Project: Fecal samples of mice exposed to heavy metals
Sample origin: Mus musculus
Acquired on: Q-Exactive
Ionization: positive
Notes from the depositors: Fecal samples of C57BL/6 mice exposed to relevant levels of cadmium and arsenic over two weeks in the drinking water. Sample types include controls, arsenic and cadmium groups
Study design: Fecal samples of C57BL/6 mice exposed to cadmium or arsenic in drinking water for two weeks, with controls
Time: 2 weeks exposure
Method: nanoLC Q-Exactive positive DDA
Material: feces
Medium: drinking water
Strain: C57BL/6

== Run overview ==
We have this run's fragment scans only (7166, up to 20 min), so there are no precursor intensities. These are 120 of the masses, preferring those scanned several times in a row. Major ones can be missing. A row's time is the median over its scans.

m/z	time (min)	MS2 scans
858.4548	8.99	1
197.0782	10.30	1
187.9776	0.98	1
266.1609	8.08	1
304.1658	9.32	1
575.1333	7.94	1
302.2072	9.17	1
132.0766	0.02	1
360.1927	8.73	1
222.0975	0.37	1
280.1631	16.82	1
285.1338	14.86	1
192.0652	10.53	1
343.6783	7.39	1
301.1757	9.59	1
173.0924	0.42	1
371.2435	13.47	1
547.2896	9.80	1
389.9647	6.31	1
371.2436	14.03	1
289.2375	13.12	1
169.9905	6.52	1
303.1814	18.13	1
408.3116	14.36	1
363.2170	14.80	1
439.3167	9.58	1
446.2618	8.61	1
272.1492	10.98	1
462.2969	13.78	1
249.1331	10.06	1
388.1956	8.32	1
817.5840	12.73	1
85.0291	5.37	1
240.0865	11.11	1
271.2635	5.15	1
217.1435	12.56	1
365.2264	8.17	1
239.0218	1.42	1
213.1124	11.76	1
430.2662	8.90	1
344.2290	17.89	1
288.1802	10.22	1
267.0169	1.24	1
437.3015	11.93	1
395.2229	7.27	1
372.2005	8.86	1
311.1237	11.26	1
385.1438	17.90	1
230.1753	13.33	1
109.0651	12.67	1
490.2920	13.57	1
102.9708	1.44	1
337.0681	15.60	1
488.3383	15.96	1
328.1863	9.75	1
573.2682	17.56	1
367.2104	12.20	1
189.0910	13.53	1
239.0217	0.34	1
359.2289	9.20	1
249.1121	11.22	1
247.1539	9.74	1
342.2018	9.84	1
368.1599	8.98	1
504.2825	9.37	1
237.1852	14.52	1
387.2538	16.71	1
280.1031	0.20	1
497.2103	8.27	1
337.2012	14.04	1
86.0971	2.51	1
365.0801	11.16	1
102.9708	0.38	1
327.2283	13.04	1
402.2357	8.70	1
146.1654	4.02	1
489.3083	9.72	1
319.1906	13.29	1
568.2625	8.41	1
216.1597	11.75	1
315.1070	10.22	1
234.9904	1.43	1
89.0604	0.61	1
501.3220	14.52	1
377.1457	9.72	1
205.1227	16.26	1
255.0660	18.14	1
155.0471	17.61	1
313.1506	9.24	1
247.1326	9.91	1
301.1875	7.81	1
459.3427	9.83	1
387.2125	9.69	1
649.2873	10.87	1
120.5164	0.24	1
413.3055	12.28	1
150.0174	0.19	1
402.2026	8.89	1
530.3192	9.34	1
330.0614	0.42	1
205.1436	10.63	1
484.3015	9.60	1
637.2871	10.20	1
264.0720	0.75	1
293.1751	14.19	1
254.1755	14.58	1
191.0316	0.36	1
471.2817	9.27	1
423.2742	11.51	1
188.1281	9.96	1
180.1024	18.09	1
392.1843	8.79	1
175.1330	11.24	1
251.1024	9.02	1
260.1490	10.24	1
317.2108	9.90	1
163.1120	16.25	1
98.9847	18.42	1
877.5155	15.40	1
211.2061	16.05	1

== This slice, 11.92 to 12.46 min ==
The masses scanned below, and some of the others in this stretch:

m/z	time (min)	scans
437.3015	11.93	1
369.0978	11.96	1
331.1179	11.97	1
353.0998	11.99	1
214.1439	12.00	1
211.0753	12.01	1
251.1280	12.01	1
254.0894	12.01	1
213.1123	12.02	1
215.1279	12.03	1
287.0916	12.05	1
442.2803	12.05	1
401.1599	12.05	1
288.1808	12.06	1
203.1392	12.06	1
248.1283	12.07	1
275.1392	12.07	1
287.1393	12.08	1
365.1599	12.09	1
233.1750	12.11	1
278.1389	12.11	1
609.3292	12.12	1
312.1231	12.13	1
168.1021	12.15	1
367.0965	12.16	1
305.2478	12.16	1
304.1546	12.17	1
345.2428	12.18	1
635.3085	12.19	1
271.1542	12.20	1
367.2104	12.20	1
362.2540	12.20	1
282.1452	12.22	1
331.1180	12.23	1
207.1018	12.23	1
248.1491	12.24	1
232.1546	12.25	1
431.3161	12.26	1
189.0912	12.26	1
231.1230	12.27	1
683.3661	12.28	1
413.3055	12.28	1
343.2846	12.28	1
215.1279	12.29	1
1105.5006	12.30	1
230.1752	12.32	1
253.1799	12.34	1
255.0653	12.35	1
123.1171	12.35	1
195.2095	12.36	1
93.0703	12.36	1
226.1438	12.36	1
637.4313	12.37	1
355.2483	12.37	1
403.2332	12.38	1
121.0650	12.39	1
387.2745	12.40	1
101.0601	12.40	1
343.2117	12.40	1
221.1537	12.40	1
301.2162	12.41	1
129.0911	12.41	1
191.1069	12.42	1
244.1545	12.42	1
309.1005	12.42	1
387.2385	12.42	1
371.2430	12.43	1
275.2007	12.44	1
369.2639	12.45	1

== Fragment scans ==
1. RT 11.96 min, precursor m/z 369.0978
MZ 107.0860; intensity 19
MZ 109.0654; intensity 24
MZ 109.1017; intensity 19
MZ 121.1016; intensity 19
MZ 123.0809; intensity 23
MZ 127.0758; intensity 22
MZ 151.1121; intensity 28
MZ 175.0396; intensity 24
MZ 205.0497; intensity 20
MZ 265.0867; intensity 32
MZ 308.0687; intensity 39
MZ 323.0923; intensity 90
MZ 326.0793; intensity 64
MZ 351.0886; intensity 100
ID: The ion is C20H17O7+.
Peak assignments: 351.0886 C20H15O6+ loss of H2O; 326.0793 C18H14O6+•; 323.0923 C19H15O5+ loss of CH2O2; 308.0687 C18H12O5+•; 265.0867 C17H13O3+; 205.0497 C11H9O4+; 175.0396 C10H7O3+; 123.0809 C8H11O+; 109.0654 C7H9O+; 107.0860 C8H11+

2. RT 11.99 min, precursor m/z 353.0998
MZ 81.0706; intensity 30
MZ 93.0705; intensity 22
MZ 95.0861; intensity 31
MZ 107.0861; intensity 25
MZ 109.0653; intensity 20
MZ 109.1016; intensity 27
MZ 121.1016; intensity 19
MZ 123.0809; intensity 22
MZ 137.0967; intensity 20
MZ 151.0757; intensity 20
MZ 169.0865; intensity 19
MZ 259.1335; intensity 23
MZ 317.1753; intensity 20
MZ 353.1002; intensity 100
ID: Ion formula probably C18H18NaO6+.
Peak assignments: 353.1002 C18H18NaO6+ precursor; 169.0865 C9H13O3+; 151.0757 C9H11O2+; 137.0967 C9H13O+; 123.0809 C8H11O+; 121.1016 C9H13+; 109.1016 C8H13+; 109.0653 C7H9O+; 107.0861 C8H11+; 95.0861 C7H11+; 93.0705 C7H9+; 81.0706 C6H9+

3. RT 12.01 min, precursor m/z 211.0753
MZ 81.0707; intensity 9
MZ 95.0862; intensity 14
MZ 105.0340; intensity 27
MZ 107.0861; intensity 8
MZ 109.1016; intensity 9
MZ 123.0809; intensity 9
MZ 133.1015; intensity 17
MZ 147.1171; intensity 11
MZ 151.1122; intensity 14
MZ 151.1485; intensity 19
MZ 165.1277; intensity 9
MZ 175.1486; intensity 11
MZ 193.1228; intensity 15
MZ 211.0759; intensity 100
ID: Likely formula C14H10O2 ([M+H]+, ion C14H11O2+).

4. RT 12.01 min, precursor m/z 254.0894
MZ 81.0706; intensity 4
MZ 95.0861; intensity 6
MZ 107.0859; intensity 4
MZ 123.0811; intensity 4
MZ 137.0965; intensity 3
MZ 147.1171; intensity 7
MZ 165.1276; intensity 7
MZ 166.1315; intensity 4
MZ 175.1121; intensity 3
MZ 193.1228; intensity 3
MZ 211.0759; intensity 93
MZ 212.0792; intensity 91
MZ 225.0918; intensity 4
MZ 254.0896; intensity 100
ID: Neutral losses: C2H2O to 212.0792. Fragments with one fitting formula: 95.0861 C7H11+. No formula scored well. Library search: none.

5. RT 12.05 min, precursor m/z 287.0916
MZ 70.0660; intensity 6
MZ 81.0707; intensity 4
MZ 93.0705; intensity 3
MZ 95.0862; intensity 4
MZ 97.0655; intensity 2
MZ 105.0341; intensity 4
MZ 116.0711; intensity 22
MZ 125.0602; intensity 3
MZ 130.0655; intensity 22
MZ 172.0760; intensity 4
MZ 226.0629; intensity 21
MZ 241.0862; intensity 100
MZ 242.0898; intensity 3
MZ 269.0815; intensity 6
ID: Likely formula C16H14O5 ([M+H]+, ion C16H15O5+).
Peak assignments: 269.0815 C16H13O4+ loss of H2O; 241.0862 C15H13O3+ loss of CH2O2; 226.0629 C14H10O3+•

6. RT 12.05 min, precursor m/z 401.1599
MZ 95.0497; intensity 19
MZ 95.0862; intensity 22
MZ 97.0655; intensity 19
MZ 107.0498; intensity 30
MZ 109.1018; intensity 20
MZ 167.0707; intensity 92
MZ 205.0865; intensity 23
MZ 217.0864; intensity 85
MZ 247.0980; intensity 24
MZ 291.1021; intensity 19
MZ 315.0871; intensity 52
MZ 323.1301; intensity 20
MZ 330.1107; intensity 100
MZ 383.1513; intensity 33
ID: Level 4: C22H25O7+.
Peak assignments: 383.1513 C22H23O6+ loss of H2O; 330.1107 C18H18O6+•; 323.1301 C20H19O4+ loss of C2H6O3; 315.0871 C17H15O6+ loss of C5H10O; 291.1021 C19H15O3+; 247.0980 C14H15O4+; 217.0864 C13H13O3+; 205.0865 C12H13O3+; 167.0707 C9H11O3+; 109.1018 C8H13+; 107.0498 C7H7O+; 97.0655 C6H9O+; 95.0862 C7H11+; 95.0497 C6H7O+

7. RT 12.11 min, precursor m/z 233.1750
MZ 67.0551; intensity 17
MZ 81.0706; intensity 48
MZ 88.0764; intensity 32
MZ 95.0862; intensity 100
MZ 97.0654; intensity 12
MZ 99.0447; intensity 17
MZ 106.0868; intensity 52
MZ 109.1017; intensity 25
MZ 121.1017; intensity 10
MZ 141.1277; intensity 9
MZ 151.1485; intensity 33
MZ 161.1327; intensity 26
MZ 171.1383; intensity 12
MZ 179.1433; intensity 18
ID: Likely formula C12H24O4 ([M+H]+, ion C12H25O4+).
Peak assignments: 179.1433 C12H19O+ loss of 3 H2O; 171.1383 C10H19O2+ loss of C2H6O2; 161.1327 C12H17+; 151.1485 C11H19+; 141.1277 C9H17O+ loss of C3H8O3; 121.1017 C9H13+; 109.1017 C8H13+; 99.0447 C5H7O2+; 97.0654 C6H9O+; 95.0862 C7H11+; 81.0706 C6H9+; 67.0551 C5H7+

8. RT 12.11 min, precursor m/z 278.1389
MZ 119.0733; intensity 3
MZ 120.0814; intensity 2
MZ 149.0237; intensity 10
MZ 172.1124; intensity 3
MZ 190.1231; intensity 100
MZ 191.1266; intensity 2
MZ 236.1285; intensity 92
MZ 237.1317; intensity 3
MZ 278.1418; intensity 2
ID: Likely formula C15H19NO4 ([M+H]+, ion C15H20NO4+).
Peak assignments: 278.1418 C15H20NO4+ precursor; 236.1285 C13H18NO3+ loss of C2H2O; 190.1231 C12H16NO+ loss of C3H4O3; 149.0237 C8H5O3+

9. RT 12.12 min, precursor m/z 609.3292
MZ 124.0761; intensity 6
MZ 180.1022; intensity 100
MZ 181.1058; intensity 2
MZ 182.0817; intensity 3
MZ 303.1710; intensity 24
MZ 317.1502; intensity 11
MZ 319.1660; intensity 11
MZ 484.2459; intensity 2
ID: Ion formula probably C33H45N4O7+.
Peak assignments: 319.1660 C17H23N2O4+; 317.1502 C17H21N2O4+; 303.1710 C17H23N2O3+; 180.1022 C10H14NO2+; 124.0761 C7H10NO+

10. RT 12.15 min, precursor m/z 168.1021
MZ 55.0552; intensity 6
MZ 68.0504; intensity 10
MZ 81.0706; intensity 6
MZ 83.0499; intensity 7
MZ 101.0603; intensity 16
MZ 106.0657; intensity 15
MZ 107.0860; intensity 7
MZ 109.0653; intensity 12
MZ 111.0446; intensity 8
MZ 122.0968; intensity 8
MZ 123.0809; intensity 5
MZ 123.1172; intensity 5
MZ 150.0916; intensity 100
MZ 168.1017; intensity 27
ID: The ion is C9H14NO2+. Possibly formed in the source.
Peak assignments: 168.1017 C9H14NO2+ precursor; 150.0916 C9H12NO+ loss of H2O; 123.0809 C8H11O+ loss of CH3NO; 122.0968 C8H12N+ loss of CH2O2; 111.0446 C6H7O2+ loss of C3H7N; 109.0653 C7H9O+ loss of C2H5NO; 107.0860 C8H11+ loss of CH3NO2; 106.0657 C7H8N+ loss of C2H6O2; 101.0603 C5H9O2+ loss of C4H5N; 83.0499 C5H7O+ loss of C4H7NO; 81.0706 C6H9+ loss of C3H5NO2; 68.0504 C4H6N+; 55.0552 C4H7+

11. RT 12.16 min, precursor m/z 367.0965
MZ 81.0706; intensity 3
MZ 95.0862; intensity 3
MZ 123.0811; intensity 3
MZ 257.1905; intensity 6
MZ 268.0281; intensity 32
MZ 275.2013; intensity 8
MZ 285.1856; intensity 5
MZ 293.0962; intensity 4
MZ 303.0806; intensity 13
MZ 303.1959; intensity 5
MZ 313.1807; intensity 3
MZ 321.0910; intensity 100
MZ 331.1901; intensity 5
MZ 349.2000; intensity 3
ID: Likely formula C16H18N2O6S ([M+H]+, ion C16H19N2O6S+).
Peak assignments: 321.0910 C15H17N2O4S+ loss of CH2O2; 303.0806 C15H15N2O3S+ loss of CH2O2 + H2O; 268.0281 C11H10NO5S+ loss of C5H9NO

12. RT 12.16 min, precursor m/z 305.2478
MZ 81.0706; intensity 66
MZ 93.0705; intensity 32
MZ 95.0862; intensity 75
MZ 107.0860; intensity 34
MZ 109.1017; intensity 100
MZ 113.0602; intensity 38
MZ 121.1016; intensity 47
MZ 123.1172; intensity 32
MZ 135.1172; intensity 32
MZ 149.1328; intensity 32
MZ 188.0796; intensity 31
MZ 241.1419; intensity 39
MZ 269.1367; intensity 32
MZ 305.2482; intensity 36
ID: The ion is C20H33O2+.
Peak assignments: 305.2482 C20H33O2+ precursor; 149.1328 C11H17+; 135.1172 C10H15+; 123.1172 C9H15+; 121.1016 C9H13+; 113.0602 C6H9O2+; 109.1017 C8H13+; 107.0860 C8H11+; 95.0862 C7H11+; 93.0705 C7H9+; 81.0706 C6H9+

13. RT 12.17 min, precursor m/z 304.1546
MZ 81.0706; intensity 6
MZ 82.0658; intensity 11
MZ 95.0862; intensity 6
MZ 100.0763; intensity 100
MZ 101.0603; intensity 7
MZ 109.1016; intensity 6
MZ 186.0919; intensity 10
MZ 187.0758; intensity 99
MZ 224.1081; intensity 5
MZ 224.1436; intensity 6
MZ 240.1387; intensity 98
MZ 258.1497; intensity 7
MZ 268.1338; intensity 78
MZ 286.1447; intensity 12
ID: The ion is C17H22NO4+.
Peak assignments: 286.1447 C17H20NO3+ loss of H2O; 268.1338 C17H18NO2+ loss of 2 H2O; 258.1497 C16H20NO2+ loss of CH2O2; 240.1387 C16H18NO+ loss of CH2O2 + H2O; 224.1436 C16H18N+ loss of CH4O4; 224.1081 C15H14NO+; 187.0758 C12H11O2+; 186.0919 C12H12NO+; 109.1016 C8H13+; 101.0603 C5H9O2+; 100.0763 C5H10NO+; 95.0862 C7H11+; 82.0658 C5H8N+; 81.0706 C6H9+

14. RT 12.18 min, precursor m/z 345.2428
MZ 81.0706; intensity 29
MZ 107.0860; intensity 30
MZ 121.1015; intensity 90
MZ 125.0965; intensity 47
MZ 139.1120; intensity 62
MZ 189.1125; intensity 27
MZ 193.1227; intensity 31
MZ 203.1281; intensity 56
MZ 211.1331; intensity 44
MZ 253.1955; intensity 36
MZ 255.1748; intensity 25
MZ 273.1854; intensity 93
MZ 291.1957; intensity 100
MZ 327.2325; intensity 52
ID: Ion formula probably C22H33O3+.
Peak assignments: 327.2325 C22H31O2+ loss of H2O; 291.1957 C18H27O3+ loss of C4H6; 273.1854 C18H25O2+ loss of C4H8O; 255.1748 C18H23O+ loss of C4H10O2; 253.1955 C19H25+ loss of C3H8O3; 211.1331 C12H19O3+; 193.1227 C12H17O2+; 139.1120 C9H15O+; 125.0965 C8H13O+; 121.1015 C9H13+; 107.0860 C8H11+; 81.0706 C6H9+

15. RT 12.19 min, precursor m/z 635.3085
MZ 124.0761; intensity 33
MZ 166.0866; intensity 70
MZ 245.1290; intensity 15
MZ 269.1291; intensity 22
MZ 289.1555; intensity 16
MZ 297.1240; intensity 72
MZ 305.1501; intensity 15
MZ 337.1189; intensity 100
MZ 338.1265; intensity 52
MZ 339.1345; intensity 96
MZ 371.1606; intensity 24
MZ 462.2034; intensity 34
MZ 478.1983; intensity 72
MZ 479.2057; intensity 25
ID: Likely formula C34H42N4O8 ([M+H]+, ion C34H43N4O8+).
Peak assignments: 479.2057 C26H29N3O6+•; 478.1983 C26H28N3O6+; 462.2034 C26H28N3O5+; 371.1606 C20H23N2O5+; 339.1345 C19H19N2O4+; 338.1265 C16H20NO7+; 337.1189 C19H17N2O4+; 305.1501 C16H21N2O4+; 297.1240 C17H17N2O3+; 289.1555 C16H21N2O3+; 269.1291 C16H17N2O2+; 245.1290 C14H17N2O2+; 166.0866 C9H12NO2+; 124.0761 C7H10NO+
Structure candidates for C34H42N4O8 [M+H]+, most likely first: CCC1=C(C)C(Cc2[nH]c(C3c4[nH]c(CC5NC(=O)C(C)=C5CCO)c(C)c4C(=O)C3C(=O)OC)c(CCC(=O)O)c2C)NC1=O (in silico), p=12%; other, p=88%

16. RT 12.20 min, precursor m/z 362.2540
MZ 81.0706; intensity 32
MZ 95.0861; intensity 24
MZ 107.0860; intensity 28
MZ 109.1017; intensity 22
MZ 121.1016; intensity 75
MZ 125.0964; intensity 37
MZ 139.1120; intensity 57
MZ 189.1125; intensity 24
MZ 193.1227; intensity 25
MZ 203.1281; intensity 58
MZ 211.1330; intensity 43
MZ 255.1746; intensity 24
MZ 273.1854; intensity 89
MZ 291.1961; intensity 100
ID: Likely formula C18H32O6 ([M+NH4]+, ion C18H36NO6+).
Peak assignments: 291.1961 C18H27O3+; 273.1854 C18H25O2+; 203.1281 C10H19O4+; 193.1227 C12H17O2+; 189.1125 C9H17O4+; 139.1120 C9H15O+; 125.0964 C8H13O+; 121.1016 C9H13+; 109.1017 C8H13+; 107.0860 C8H11+; 95.0861 C7H11+; 81.0706 C6H9+
Structure candidates for C18H32O6 [M+NH4]+, most likely first: delta14-10-PhytoF, CCC(O)C=CC1OC(C(O)CCCCCCCC(=O)O)CC1O, p=12%; delta14-9-PhytoF, CCC(O)C=CC(O)C1CC(O)C(CCCCCCCC(=O)O)O1, p=7%; FA 18:2+4O, CCC(O)C1CC(O)C(C=CC(O)CCCCCCCC(=O)O)O1, p=4%; 9-hydroxy-10-oxooctadecanedioic acid, O=C(O)CCCCCCCC(=O)C(O)CCCCCCCC(=O)O, p=3%; other, p=74%

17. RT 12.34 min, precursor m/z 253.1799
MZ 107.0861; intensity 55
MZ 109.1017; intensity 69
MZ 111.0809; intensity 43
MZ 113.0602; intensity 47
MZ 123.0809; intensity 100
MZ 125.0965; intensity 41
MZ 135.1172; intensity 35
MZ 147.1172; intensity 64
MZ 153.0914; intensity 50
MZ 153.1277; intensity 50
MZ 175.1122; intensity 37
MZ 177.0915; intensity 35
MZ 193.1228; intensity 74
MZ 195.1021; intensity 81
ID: The ion is C15H25O3+.
Peak assignments: 195.1021 C11H15O3+ loss of C4H10; 193.1228 C12H17O2+ loss of C3H8O; 175.1122 C12H15O+; 153.1277 C10H17O+; 153.0914 C9H13O2+; 147.1172 C11H15+; 135.1172 C10H15+; 125.0965 C8H13O+; 123.0809 C8H11O+; 113.0602 C6H9O2+; 111.0809 C7H11O+; 109.1017 C8H13+; 107.0861 C8H11+

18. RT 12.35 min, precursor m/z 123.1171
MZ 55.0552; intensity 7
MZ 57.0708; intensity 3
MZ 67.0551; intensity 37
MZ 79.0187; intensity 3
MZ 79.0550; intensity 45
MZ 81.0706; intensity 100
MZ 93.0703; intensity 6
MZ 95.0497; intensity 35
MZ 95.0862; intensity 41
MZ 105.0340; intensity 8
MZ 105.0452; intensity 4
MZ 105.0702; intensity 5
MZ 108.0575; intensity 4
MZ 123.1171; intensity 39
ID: The ion is C9H15+.
Peak assignments: 123.1171 C9H15+ precursor; 95.0862 C7H11+ loss of C2H4; 93.0703 C7H9+ loss of C2H6; 81.0706 C6H9+ loss of C3H6; 79.0550 C6H7+ loss of C3H8; 67.0551 C5H7+ loss of C4H8; 55.0552 C4H7+ loss of C5H8

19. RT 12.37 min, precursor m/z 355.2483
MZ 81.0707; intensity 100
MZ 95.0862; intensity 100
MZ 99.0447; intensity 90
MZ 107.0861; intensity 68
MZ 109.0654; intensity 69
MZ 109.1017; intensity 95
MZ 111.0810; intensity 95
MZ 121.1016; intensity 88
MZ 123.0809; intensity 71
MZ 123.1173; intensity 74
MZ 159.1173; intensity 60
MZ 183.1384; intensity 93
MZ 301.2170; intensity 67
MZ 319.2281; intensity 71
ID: Likely formula C20H34O5 ([M+H]+, ion C20H35O5+).
Peak assignments: 319.2281 C20H31O3+ loss of 2 H2O; 301.2170 C20H29O2+ loss of 3 H2O; 183.1384 C11H19O2+; 159.1173 C12H15+; 123.1173 C9H15+; 123.0809 C8H11O+; 121.1016 C9H13+; 111.0810 C7H11O+; 109.1017 C8H13+; 109.0654 C7H9O+; 107.0861 C8H11+; 99.0447 C5H7O2+; 95.0862 C7H11+; 81.0707 C6H9+

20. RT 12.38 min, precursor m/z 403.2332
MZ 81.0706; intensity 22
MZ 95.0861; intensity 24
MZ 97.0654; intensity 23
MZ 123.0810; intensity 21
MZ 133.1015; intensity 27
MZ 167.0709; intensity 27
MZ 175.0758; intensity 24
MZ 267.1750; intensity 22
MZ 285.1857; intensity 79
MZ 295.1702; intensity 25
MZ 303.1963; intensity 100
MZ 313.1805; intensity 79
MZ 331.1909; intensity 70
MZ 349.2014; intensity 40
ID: Likely formula C20H34O8 ([M+H]+, ion C20H35O8+).
Peak assignments: 349.2014 C20H29O5+ loss of 3 H2O; 331.1909 C20H27O4+; 313.1805 C20H25O3+; 303.1963 C19H27O3+; 285.1857 C19H25O2+; 267.1750 C19H23O+; 175.0758 C11H11O2+; 167.0709 C9H11O3+; 133.1015 C10H13+; 123.0810 C8H11O+; 97.0654 C6H9O+; 95.0861 C7H11+; 81.0706 C6H9+
Structure candidates for C20H34O8 [M+H]+, most likely first: 6,8-dimethyltetradecane-1,6,8,14-tetracarboxylic acid, CC(CCCCCCC(=O)O)(CC(C)(CCCCCC(=O)O)C(=O)O)C(=O)O, p=8%; hexadecane-1,8,9,16-tetracarboxylic acid, O=C(O)CCCCCCCC(C(=O)O)C(CCCCCCCC(=O)O)C(=O)O, p=6%; 6,7-bis(3-carboxypropyl)dodecanedioic acid, O=C(O)CCCCC(CCCC(=O)O)C(CCCCC(=O)O)CCCC(=O)O, p=5%; other, p=81%

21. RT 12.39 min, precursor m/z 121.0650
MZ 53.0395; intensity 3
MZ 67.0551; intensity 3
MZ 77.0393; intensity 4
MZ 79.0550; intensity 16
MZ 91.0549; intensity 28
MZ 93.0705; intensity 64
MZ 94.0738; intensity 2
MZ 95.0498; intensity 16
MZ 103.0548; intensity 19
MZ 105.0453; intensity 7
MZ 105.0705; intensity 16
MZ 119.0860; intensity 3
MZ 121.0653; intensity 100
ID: The ion is C8H9O+.
Peak assignments: 121.0653 C8H9O+ precursor; 103.0548 C8H7+ loss of H2O; 95.0498 C6H7O+ loss of C2H2; 93.0705 C7H9+ loss of CO; 91.0549 C7H7+ loss of CH2O; 79.0550 C6H7+ loss of C2H2O; 77.0393 C6H5+ loss of C2H4O; 67.0551 C5H7+ loss of C3H2O; 53.0395 C4H5+ loss of C4H4O

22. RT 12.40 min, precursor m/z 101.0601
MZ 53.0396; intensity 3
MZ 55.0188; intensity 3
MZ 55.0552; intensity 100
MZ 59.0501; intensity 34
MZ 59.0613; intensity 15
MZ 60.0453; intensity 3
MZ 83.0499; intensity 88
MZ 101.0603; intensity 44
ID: The ion is C5H9O2+. Likely class: Lactones.
Peak assignments: 101.0603 C5H9O2+ precursor; 83.0499 C5H7O+ loss of H2O; 59.0501 C3H7O+ loss of C2H2O; 55.0552 C4H7+ loss of CH2O2

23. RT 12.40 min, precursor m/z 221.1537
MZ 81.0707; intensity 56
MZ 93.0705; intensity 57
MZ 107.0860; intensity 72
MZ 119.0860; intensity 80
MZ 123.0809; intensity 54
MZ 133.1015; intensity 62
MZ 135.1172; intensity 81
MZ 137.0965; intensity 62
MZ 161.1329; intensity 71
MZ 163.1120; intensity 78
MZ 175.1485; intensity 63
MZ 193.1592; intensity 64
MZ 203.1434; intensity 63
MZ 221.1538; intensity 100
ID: The ion is C14H21O2+.
Peak assignments: 221.1538 C14H21O2+ precursor; 203.1434 C14H19O+ loss of H2O; 193.1592 C13H21O+ loss of CO; 175.1485 C13H19+ loss of CH2O2; 163.1120 C11H15O+ loss of C3H6O; 161.1329 C12H17+ loss of C2H4O2; 137.0965 C9H13O+ loss of C5H8O; 135.1172 C10H15+ loss of C4H6O2; 133.1015 C10H13+ loss of C4H8O2; 123.0809 C8H11O+ loss of C6H10O; 119.0860 C9H11+; 107.0860 C8H11+; 93.0705 C7H9+; 81.0707 C6H9+

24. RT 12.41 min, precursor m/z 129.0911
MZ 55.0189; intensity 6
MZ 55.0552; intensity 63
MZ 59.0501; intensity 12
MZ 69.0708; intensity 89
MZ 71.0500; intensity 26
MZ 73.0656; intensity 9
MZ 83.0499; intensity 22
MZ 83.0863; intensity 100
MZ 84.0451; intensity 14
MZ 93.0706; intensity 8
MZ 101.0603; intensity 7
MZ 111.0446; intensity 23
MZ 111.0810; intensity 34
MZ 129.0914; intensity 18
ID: Likely formula C7H12O2 ([M+H]+, ion C7H13O2+).
Peak assignments: 129.0914 C7H13O2+ precursor; 111.0810 C7H11O+ loss of H2O; 101.0603 C5H9O2+ loss of C2H4; 93.0706 C7H9+ loss of 2 H2O; 83.0863 C6H11+ loss of CH2O2; 83.0499 C5H7O+ loss of C2H6O; 73.0656 C4H9O+ loss of C3H4O; 71.0500 C4H7O+ loss of C3H6O; 69.0708 C5H9+ loss of C2H4O2; 59.0501 C3H7O+ loss of C4H6O; 55.0552 C4H7+ loss of C3H6O2; 55.0189 C3H3O+ loss of C4H10O

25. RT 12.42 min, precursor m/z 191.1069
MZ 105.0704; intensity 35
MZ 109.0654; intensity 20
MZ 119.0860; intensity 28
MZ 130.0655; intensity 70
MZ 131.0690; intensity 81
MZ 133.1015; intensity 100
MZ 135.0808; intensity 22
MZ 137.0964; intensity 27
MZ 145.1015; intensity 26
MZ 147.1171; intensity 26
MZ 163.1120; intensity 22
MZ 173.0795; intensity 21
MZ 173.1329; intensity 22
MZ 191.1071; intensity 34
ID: The ion is C12H15O2+.
Peak assignments: 191.1071 C12H15O2+ precursor; 163.1120 C11H15O+ loss of CO; 147.1171 C11H15+ loss of CO2; 145.1015 C11H13+ loss of CH2O2; 137.0964 C9H13O+ loss of C3H2O; 135.0808 C9H11O+ loss of C3H4O; 133.1015 C10H13+ loss of C2H2O2; 119.0860 C9H11+ loss of C3H4O2; 109.0654 C7H9O+ loss of C5H6O; 105.0704 C8H9+ loss of C4H6O2

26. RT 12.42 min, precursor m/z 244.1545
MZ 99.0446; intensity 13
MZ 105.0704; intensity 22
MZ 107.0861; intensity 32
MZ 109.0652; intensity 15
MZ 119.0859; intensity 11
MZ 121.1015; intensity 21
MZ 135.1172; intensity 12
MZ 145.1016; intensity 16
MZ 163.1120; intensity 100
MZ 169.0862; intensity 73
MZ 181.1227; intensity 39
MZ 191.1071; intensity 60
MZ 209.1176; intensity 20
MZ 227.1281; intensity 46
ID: The ion is C12H22NO4+.
Peak assignments: 227.1281 C12H19O4+ loss of NH3; 209.1176 C12H17O3+ loss of H2O + NH3; 191.1071 C12H15O2+ loss of 2 H2O + NH3; 181.1227 C11H17O2+ loss of CH5NO2; 169.0862 C9H13O3+ loss of C3H9NO; 163.1120 C11H15O+; 145.1016 C11H13+; 135.1172 C10H15+; 121.1015 C9H13+; 119.0859 C9H11+; 109.0652 C7H9O+; 107.0861 C8H11+; 105.0704 C8H9+; 99.0446 C5H7O2+

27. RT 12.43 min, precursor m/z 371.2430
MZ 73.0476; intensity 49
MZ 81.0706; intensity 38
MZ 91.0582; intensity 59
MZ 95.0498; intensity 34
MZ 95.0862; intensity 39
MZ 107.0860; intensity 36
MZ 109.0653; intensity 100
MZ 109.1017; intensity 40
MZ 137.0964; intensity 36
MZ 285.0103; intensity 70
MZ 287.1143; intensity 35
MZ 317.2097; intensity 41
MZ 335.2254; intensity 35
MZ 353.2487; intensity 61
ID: The ion is C20H35O6+. Another ion of the same compound would help confirm this.
Peak assignments: 137.0964 C9H13O+; 109.1017 C8H13+; 109.0653 C7H9O+; 107.0860 C8H11+; 95.0862 C7H11+; 95.0498 C6H7O+; 81.0706 C6H9+

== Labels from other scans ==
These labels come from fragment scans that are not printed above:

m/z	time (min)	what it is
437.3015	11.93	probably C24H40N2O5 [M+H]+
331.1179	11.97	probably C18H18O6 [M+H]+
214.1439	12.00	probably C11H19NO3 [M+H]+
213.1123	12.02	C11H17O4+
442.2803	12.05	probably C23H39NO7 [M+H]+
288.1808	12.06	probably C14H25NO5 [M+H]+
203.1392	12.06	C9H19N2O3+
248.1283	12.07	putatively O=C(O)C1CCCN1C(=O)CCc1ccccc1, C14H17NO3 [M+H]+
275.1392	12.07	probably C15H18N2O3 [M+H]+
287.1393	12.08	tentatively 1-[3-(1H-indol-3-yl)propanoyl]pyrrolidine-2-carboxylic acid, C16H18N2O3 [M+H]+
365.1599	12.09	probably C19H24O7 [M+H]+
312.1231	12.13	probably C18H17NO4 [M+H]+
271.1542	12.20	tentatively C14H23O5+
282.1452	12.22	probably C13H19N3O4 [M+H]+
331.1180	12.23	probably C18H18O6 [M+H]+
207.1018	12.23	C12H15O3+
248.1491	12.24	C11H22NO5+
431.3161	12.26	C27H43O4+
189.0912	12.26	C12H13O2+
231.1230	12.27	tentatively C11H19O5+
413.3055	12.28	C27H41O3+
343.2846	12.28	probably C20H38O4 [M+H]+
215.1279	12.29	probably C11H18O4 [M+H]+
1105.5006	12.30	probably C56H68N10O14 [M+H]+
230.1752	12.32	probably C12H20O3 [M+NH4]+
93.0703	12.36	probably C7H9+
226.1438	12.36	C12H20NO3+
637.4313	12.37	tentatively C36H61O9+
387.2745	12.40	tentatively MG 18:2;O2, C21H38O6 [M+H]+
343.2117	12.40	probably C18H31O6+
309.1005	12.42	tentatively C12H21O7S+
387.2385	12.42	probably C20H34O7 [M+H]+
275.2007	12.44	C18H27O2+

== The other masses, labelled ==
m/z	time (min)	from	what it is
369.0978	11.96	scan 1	C20H17O7+
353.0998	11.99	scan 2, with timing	probably [M+Na]+ of the molecule that gives 331.1179 (C18H18O6)
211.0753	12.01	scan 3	probably C14H10O2 [M+H]+
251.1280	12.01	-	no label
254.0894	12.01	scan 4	no label
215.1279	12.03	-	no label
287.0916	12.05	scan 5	probably C16H14O5 [M+H]+
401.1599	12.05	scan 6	C22H25O7+
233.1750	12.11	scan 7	probably C12H24O4 [M+H]+
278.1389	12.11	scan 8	probably C15H19NO4 [M+H]+
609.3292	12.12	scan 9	tentatively C33H45N4O7+
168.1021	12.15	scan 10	C9H14NO2+
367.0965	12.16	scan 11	probably C16H18N2O6S [M+H]+
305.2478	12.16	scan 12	C20H33O2+
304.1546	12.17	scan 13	C17H22NO4+
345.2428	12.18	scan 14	tentatively C22H33O3+
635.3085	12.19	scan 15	probably C34H42N4O8 [M+H]+
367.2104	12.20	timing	probably [M+Na]+ of the molecule that gives 362.2540 (C18H32O6)
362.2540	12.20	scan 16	probably C18H32O6 [M+NH4]+
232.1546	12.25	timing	probably [M+NH4]+ of the molecule that gives 215.1279 (C11H18O4)
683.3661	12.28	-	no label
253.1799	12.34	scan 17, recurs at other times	C15H25O3+ (perhaps background, or a peak's tail)
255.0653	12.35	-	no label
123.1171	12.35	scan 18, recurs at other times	C9H15+ (perhaps background, or a peak's tail)
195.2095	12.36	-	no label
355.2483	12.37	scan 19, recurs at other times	probably C20H34O5 [M+H]+ (perhaps background, or a peak's tail)
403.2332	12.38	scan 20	probably C20H34O8 [M+H]+
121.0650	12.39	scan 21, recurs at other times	C8H9O+ (perhaps background, or a peak's tail)
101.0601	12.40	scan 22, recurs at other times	C5H9O2+ (perhaps background, or a peak's tail)
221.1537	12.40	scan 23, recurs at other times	C14H21O2+ (perhaps background, or a peak's tail)
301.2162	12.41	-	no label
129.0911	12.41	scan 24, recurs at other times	probably C7H12O2 [M+H]+ (perhaps background, or a peak's tail)
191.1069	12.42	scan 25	C12H15O2+
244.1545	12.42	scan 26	C12H22NO4+
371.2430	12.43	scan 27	probably C20H35O6+
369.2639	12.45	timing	probably [M+H-H2O]+ of the molecule that gives 387.2745 (tentatively MG 18:2;O2)

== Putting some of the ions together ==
- At 11.97 min, 2 masses probably come from one molecule, C18H18O6: 331.1179 [M+H]+ and 353.0998 [M+Na]+.
- At 12.20 min, 2 masses probably come from one molecule, C18H32O6: 362.2540 [M+NH4]+ and 367.2104 [M+Na]+.
- At 12.29 min, 2 masses probably come from one molecule, C11H18O4: 215.1279 [M+H]+ and 232.1546 [M+NH4]+.
- At 12.40 min, 2 masses probably come from one molecule, tentatively MG 18:2;O2 (C21H38O6): 387.2745 [M+H]+ and 369.2639 [M+H-H2O]+.